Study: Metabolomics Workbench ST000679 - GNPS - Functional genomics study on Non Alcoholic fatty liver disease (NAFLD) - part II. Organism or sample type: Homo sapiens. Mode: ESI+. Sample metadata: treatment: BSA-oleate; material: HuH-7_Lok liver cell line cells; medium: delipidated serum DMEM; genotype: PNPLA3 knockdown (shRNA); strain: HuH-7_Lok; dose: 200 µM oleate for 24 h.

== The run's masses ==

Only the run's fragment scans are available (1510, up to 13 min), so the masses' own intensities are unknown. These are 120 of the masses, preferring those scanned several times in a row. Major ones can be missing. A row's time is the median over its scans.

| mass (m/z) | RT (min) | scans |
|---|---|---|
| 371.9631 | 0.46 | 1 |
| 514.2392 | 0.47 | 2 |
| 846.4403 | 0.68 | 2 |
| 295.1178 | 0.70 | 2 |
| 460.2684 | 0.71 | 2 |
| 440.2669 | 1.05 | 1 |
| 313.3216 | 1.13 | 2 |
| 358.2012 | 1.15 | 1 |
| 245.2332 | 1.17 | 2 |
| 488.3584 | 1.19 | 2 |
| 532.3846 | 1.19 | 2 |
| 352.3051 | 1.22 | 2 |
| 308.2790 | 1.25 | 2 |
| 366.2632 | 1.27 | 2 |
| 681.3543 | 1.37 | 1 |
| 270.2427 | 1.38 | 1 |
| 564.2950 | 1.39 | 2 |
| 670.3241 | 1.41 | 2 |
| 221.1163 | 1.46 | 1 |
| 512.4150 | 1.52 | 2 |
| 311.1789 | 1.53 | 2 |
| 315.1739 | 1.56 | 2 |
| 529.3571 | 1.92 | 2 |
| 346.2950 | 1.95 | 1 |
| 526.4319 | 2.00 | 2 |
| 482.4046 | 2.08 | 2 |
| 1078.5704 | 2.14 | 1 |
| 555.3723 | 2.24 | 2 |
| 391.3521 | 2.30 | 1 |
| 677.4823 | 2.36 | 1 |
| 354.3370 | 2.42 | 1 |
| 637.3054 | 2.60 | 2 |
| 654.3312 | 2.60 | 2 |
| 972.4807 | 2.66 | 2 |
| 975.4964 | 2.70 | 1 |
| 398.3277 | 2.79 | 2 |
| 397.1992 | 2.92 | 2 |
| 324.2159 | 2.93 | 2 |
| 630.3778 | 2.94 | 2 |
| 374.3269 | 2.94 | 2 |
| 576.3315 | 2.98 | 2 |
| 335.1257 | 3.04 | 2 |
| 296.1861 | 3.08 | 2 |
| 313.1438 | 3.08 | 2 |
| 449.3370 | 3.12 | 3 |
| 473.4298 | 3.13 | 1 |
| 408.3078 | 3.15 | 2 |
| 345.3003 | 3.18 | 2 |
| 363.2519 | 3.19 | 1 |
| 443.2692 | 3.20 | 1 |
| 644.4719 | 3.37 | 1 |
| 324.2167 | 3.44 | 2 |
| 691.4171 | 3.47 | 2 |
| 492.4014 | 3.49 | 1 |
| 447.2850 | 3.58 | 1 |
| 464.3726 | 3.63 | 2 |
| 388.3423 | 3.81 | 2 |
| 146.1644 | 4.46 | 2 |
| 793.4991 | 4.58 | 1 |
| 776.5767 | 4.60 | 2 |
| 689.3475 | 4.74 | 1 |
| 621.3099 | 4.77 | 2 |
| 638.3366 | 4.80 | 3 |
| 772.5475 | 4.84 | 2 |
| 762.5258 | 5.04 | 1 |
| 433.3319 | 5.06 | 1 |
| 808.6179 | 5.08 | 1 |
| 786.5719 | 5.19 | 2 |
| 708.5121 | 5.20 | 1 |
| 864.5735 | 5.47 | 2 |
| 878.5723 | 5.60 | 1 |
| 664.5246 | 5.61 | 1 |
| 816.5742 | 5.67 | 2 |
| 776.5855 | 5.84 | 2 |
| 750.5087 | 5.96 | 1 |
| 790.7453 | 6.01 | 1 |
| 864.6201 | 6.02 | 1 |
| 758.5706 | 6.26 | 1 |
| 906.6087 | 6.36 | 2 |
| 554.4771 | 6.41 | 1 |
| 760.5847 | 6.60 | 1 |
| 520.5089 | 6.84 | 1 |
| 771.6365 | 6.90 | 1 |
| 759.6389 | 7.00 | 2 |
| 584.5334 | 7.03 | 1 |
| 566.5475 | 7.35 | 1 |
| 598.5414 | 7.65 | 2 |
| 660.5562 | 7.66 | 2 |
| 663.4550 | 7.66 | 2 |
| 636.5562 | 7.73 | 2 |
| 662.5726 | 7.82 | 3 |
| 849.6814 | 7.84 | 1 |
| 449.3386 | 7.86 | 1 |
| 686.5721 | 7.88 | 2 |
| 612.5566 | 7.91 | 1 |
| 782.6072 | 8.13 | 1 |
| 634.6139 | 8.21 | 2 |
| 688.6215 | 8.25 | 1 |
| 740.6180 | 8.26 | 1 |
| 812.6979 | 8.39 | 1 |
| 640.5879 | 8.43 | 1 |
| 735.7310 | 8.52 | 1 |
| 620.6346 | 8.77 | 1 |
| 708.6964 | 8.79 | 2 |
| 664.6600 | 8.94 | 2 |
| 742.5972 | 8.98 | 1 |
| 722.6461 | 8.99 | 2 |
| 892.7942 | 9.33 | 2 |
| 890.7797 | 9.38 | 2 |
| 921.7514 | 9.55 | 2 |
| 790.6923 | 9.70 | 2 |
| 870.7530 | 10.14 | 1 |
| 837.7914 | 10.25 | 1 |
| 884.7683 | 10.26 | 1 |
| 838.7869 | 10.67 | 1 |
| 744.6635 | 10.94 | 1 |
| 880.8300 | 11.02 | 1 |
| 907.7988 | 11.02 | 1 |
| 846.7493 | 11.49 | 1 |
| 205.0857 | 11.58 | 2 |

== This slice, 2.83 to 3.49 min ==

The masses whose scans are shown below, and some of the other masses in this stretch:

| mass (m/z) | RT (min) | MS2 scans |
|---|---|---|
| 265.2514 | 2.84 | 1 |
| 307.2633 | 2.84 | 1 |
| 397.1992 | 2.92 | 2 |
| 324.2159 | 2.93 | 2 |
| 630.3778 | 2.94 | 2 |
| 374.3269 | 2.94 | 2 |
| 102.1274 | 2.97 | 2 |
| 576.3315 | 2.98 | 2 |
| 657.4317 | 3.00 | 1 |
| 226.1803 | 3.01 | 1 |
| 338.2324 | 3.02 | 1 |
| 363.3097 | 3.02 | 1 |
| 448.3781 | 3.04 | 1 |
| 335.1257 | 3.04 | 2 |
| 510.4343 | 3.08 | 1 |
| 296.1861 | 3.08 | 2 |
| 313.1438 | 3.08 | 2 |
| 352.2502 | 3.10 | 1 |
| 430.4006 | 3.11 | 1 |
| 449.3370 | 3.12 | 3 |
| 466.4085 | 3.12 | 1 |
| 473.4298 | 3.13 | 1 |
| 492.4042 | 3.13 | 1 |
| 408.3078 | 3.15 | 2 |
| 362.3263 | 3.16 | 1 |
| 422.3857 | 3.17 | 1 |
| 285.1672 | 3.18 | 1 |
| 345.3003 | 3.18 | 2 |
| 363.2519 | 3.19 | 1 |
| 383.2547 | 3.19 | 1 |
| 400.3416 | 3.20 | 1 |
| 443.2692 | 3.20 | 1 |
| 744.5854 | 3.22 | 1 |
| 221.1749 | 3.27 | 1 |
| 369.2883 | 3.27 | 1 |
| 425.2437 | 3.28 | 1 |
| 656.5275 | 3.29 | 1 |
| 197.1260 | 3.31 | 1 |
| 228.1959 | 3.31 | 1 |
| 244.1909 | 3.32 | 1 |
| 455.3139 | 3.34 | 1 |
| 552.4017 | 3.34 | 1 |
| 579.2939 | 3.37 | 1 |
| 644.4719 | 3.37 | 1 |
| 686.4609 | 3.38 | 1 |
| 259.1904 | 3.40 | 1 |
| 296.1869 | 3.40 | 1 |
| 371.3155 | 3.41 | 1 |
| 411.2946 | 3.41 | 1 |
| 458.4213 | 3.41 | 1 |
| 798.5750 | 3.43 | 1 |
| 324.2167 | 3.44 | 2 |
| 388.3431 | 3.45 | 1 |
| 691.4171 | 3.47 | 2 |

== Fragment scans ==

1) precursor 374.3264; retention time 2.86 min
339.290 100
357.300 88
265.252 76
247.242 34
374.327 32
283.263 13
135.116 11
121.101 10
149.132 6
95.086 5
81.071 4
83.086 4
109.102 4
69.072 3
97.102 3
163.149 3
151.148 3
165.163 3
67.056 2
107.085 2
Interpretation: [M+NH4]+ of MG 18:1, C21H40O4.
Annotated peaks:
  95.086: C7H11+
  121.101: C9H13+
  135.116: C10H15+
  149.132: C11H17+
  247.242: C18H31+
  265.252: C18H33O+
  283.263: C18H35O2+ (loss of C3H9NO2)
  339.290: C21H39O3+ (loss of H2O + NH3)
  357.300: C21H41O4+ (loss of NH3)
  374.327: precursor

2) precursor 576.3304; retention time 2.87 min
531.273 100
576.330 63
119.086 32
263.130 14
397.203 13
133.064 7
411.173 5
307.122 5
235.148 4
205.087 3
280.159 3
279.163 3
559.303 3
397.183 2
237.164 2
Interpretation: Mass differences fit C2H7N to 531.273. Small ions: 119.086 C9H11+.

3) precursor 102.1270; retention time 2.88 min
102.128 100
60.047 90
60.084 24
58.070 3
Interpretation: Ion formula probably C6H16N+.

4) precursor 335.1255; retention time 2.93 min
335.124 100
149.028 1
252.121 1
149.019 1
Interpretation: Ion formula probably C19H20NaO4+. This ion alone may not settle the call.

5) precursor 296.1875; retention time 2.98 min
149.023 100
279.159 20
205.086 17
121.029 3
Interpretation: Tentatively Dibutyl phthalate, CCCCOC(=O)c1ccccc1C(=O)OCCCC or a related isomer (C16H22O4, [M+NH4]+). This scan alone may not settle the call.
Annotated peaks:
  149.023: C8H5O3+
  279.159: C16H23O4+ (loss of NH3)

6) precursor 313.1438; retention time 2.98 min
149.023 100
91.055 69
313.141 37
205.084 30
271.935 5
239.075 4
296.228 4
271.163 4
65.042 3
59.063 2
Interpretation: Likely Benzyl butyl phthalate, CCCCOC(=O)c1ccccc1C(=O)OCc1ccccc1 or a close isomer (C19H20O4, [M+H]+). Likely class: Benzene and substituted derivatives. This scan alone may not settle the call.
Annotated peaks:
  91.055: C7H7+
  149.023: C8H5O3+
  313.141: precursor

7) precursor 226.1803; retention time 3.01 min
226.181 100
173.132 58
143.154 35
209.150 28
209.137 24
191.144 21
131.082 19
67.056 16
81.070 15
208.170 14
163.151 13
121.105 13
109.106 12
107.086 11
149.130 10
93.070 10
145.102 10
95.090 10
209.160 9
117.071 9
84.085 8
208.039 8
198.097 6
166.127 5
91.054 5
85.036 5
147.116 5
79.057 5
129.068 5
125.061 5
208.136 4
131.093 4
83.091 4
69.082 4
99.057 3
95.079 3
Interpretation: Composition C13H24NO2+; not identified further.

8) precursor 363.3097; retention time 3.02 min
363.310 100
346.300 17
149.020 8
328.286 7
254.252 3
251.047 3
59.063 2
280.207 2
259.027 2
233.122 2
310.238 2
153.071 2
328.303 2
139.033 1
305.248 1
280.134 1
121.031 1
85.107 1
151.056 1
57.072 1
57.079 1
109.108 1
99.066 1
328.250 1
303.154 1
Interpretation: Ion formula probably C20H43O5+. This ion alone may not settle the call.

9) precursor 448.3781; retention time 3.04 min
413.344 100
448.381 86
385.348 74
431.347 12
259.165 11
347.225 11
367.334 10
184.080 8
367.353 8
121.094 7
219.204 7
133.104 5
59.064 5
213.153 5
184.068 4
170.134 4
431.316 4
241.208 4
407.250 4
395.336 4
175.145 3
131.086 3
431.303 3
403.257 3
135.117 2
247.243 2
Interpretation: Composition C28H50NO3+; not identified further. Likely class: Steroids and steroid derivatives.
Annotated peaks:
  367.334: C27H43+
  385.348: C27H45O+ (loss of CH5NO2)
  413.344: C28H45O2+ (loss of H2O + NH3)
  448.381: precursor

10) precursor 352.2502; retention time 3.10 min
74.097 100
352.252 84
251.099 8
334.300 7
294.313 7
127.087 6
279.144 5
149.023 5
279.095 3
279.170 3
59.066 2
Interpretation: Ranked ion formulas (unconfirmed): C20H34NO4+, score 0.18. Small ions: 74.097 C4H12N+.

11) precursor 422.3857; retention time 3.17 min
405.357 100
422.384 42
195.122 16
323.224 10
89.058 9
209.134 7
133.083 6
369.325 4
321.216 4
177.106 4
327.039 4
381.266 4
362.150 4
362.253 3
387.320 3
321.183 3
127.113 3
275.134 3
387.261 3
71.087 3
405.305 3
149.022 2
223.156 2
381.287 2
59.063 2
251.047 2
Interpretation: Unassigned.

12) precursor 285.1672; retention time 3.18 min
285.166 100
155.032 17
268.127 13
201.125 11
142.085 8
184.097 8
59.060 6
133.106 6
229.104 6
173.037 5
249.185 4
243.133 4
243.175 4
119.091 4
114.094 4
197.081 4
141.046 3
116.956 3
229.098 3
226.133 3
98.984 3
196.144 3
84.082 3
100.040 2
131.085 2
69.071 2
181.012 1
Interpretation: Mass differences fit C4H8 to 229.104. Small ions: 131.085 C10H11+, 84.082 C5H10N+, 69.071 C5H9+, 59.060 C2H7N2+. Possible markers: 84.082 (lysine or pipecolate immonium).

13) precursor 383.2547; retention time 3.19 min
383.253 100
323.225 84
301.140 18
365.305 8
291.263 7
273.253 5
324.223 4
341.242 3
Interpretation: Composition C20H40KO4+; not identified further. This ion alone may not settle the call.

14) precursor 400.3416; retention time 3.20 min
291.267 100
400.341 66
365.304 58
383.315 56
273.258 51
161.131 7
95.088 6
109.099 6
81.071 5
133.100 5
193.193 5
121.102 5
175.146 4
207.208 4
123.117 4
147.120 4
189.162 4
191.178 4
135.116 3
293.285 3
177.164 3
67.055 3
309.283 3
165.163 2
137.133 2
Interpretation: Composition C23H46NO4+; not identified further.
Annotated peaks:
  81.071: C6H9+
  121.102: C9H13+
  133.100: C10H13+
  273.258: C20H33+
  291.267: C20H35O+
  365.304: C23H41O3+ (loss of H2O + NH3)
  383.315: C23H43O4+ (loss of NH3)
  400.341: precursor

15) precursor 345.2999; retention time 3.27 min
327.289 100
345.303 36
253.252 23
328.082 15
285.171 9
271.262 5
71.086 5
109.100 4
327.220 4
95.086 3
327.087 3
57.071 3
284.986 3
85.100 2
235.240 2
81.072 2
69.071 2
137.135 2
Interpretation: Tentatively the lipid MG 17:0 (C20H40O4, [M+H]+).
Annotated peaks:
  71.086: C5H11+
  253.252: C17H33O+ (loss of C3H8O3)
  271.262: C17H35O2+ (loss of C3H6O2)
  327.289: C20H39O3+ (loss of H2O)
  345.303: precursor

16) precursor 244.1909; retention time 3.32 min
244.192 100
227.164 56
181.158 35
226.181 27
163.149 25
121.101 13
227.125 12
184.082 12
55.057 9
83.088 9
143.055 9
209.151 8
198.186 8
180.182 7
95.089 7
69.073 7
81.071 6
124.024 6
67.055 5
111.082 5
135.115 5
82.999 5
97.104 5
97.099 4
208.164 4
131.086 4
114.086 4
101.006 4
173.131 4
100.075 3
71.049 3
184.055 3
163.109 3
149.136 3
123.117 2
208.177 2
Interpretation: Composition C13H26NO3+; not identified further.
Chance of each structure for C13H25NO3 [M+H]+:
  0.11 13-amino-13-oxotridecanoic acid, NC(=O)CCCCCCCCCCCC(=O)O (in silico)
  0.89 something else
Annotated peaks:
  67.055: C5H7+
  71.049: C4H7O+
  81.071: C6H9+
  100.075: C5H10NO+
  121.101: C9H13+
  123.117: C9H15+
  131.086: C10H11+
  163.149: C12H19+
  181.158: C12H21O+ (loss of CH5NO2)
  198.186: C12H24NO+ (loss of CH2O2)
  226.181: C13H24NO2+ (loss of H2O)
  227.164: C13H23O3+ (loss of NH3)
  244.192: precursor

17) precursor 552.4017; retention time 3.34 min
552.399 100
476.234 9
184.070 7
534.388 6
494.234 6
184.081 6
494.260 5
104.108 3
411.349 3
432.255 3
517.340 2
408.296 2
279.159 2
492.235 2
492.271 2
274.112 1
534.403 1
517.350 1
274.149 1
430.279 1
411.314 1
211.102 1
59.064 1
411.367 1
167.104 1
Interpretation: Ion formula probably C28H59NO7P+.

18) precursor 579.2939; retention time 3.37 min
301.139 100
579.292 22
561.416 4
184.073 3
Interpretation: Ion formula probably C32H44NaO8+. This scan alone may not settle the call.

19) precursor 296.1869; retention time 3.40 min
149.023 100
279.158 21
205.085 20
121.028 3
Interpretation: Likely Dibutyl phthalate, CCCCOC(=O)c1ccccc1C(=O)OCCCC or a close isomer (C16H22O4, [M+NH4]+). Likely class: Benzene and substituted derivatives.
Chance of each structure for C16H22O4 [M+NH4]+:
  0.45 Dibutyl phthalate, CCCCOC(=O)c1ccccc1C(=O)OCCCC
  0.03 Diisobutyl phthalate, CC(C)COC(=O)c1ccccc1C(=O)OCC(C)C
  0.52 something else
Annotated peaks:
  149.023: C8H5O3+
  279.158: C16H23O4+ (loss of NH3)

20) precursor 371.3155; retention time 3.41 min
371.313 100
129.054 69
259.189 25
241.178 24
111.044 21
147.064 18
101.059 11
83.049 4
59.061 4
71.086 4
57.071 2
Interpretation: C22H42O4, seen as [M+H]+. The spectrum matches Di(2-ethylhexyl) adipate, CCCCC(CC)COC(=O)CCCCC(=O)OCC(CC)CCCC (MSI level 2). Belongs to Lipids and lipid-like molecules / Fatty Acyls.
Annotated peaks:
  71.086: C5H11+
  83.049: C5H7O+
  101.059: C5H9O2+
  111.044: C6H7O2+
  129.054: C6H9O3+
  259.189: C14H27O4+ (piece *OC(=O)CCCCC(=O)OCC(CC)CCCC)
  371.313: precursor

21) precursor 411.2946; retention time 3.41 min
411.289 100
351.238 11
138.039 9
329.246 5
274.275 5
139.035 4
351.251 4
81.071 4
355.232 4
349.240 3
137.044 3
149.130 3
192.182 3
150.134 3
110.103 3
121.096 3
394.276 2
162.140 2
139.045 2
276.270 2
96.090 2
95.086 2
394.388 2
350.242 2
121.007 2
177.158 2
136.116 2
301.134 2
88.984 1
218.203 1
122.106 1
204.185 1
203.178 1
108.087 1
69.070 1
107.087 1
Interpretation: Mass differences fit C4H8 to 355.232. Small ions: 121.096 C4H13N2O2+, 95.086 C7H11+, 69.070 C5H9+.

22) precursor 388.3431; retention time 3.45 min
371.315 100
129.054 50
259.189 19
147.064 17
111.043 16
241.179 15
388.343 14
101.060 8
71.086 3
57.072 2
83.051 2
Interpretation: Comes out with scan 20, and the two masses fit one molecule, C22H42O4, as [M+H]+ there and [M+NH4]+ here. [M+NH4]+ of C22H42O4, probably Di(2-ethylhexyl) adipate, CCCCC(CC)COC(=O)CCCCC(=O)OCC(CC)CCCC. Likely class: Fatty Acyls.
Chance of each structure for C22H42O4 [M+NH4]+:
  0.85 Di(2-ethylhexyl) adipate, CCCCC(CC)COC(=O)CCCCC(=O)OCC(CC)CCCC
  0.07 Dioctyl adipate, CCCCCCCCOC(=O)CCCCC(=O)OCCCCCCCC
  0.08 something else
Annotated peaks:
  101.060: C5H9O2+
  111.043: C6H7O2+
  129.054: C6H9O3+
  259.189: C14H27O4+ (piece *OC(=O)CCCCC(=O)OCC(CC)CCCC)
  371.315: C22H43O4+ (loss of NH3)
  388.343: precursor

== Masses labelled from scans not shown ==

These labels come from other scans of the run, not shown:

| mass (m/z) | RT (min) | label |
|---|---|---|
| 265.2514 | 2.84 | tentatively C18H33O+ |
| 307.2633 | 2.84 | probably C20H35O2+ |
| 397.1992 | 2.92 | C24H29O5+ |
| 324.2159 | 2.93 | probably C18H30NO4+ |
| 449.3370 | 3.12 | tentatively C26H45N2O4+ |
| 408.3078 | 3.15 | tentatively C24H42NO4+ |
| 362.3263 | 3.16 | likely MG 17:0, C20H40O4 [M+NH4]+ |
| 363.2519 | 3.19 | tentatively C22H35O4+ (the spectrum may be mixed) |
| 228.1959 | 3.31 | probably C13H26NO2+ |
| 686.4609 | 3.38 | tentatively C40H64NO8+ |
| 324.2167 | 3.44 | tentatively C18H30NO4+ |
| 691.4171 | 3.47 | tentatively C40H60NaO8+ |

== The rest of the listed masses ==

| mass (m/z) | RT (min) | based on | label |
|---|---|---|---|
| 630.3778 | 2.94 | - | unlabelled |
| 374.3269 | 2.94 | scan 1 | MG 18:1, C21H40O4 [M+NH4]+ |
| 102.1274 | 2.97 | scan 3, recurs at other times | tentatively C6H16N+ (perhaps background, or a peak's tail) |
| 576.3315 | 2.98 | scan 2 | unlabelled |
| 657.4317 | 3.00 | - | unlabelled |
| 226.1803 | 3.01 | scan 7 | probably C13H24NO2+ |
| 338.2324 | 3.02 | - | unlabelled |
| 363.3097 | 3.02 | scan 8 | tentatively C20H43O5+ |
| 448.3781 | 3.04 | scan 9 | C28H50NO3+ |
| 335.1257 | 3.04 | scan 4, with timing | probably [M+Na]+ of the molecule that gives 313.1438 (likely Benzyl butyl phthalate or an isomer), usually a lab contaminant |
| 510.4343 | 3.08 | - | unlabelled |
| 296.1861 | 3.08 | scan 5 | tentatively Dibutyl phthalate or an isomer, C16H22O4 [M+NH4]+, usually a lab contaminant |
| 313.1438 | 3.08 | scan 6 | likely Benzyl butyl phthalate or an isomer, C19H20O4 [M+H]+, usually a lab contaminant |
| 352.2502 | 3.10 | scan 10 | unlabelled |
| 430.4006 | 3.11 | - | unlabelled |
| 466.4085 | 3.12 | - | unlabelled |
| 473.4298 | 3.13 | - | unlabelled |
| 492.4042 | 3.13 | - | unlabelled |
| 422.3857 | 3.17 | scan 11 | unlabelled |
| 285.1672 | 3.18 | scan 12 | unlabelled |
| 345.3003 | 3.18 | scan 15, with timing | probably [M+H]+ of the molecule that gives 362.3263 (likely MG 17:0) |
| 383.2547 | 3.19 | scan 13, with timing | probably [M+K]+ of the molecule that gives 362.3263 (likely MG 17:0) |
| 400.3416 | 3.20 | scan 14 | C23H46NO4+ |
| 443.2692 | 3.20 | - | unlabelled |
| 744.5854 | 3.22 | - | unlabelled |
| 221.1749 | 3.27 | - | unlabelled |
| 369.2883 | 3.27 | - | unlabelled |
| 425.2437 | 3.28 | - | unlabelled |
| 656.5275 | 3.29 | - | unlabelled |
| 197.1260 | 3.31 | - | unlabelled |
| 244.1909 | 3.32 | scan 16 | C13H26NO3+ |
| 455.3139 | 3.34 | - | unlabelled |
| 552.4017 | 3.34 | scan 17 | tentatively C28H59NO7P+ |
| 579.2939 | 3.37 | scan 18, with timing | probably [2M+Na]+ of the molecule that gives 296.1869 (likely Dibutyl phthalate or an isomer), usually a lab contaminant |
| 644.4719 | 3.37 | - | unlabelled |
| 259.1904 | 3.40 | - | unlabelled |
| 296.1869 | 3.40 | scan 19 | likely Dibutyl phthalate or an isomer, C16H22O4 [M+NH4]+, usually a lab contaminant |
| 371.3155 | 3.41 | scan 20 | putatively Di(2-ethylhexyl) adipate, C22H42O4 [M+H]+, usually a lab contaminant |
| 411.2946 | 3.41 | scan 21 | unlabelled |
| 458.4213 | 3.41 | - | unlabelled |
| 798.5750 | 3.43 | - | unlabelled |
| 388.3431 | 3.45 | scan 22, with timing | probably [M+NH4]+ of the molecule that gives 371.3155 (putatively Di(2-ethylhexyl) adipate), usually a lab contaminant |

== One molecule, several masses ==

- At 3.08 min, 2 masses probably come from one molecule, likely Benzyl butyl phthalate or an isomer (C19H20O4), usually a lab contaminant: 313.1438 [M+H]+ and 335.1257 [M+Na]+.
- At 3.16 min, 3 masses probably come from one molecule, likely MG 17:0 (C20H40O4): 362.3263 [M+NH4]+, 345.3003 [M+H]+ and 383.2547 [M+K]+.
- At 3.40 min, 2 masses probably come from one molecule, likely Dibutyl phthalate or an isomer (C16H22O4), usually a lab contaminant: 296.1869 [M+NH4]+ and 579.2939 [2M+Na]+.
- At 3.41 min, 2 masses probably come from one molecule, putatively Di(2-ethylhexyl) adipate (C22H42O4), usually a lab contaminant: 371.3155 [M+H]+ and 388.3431 [M+NH4]+.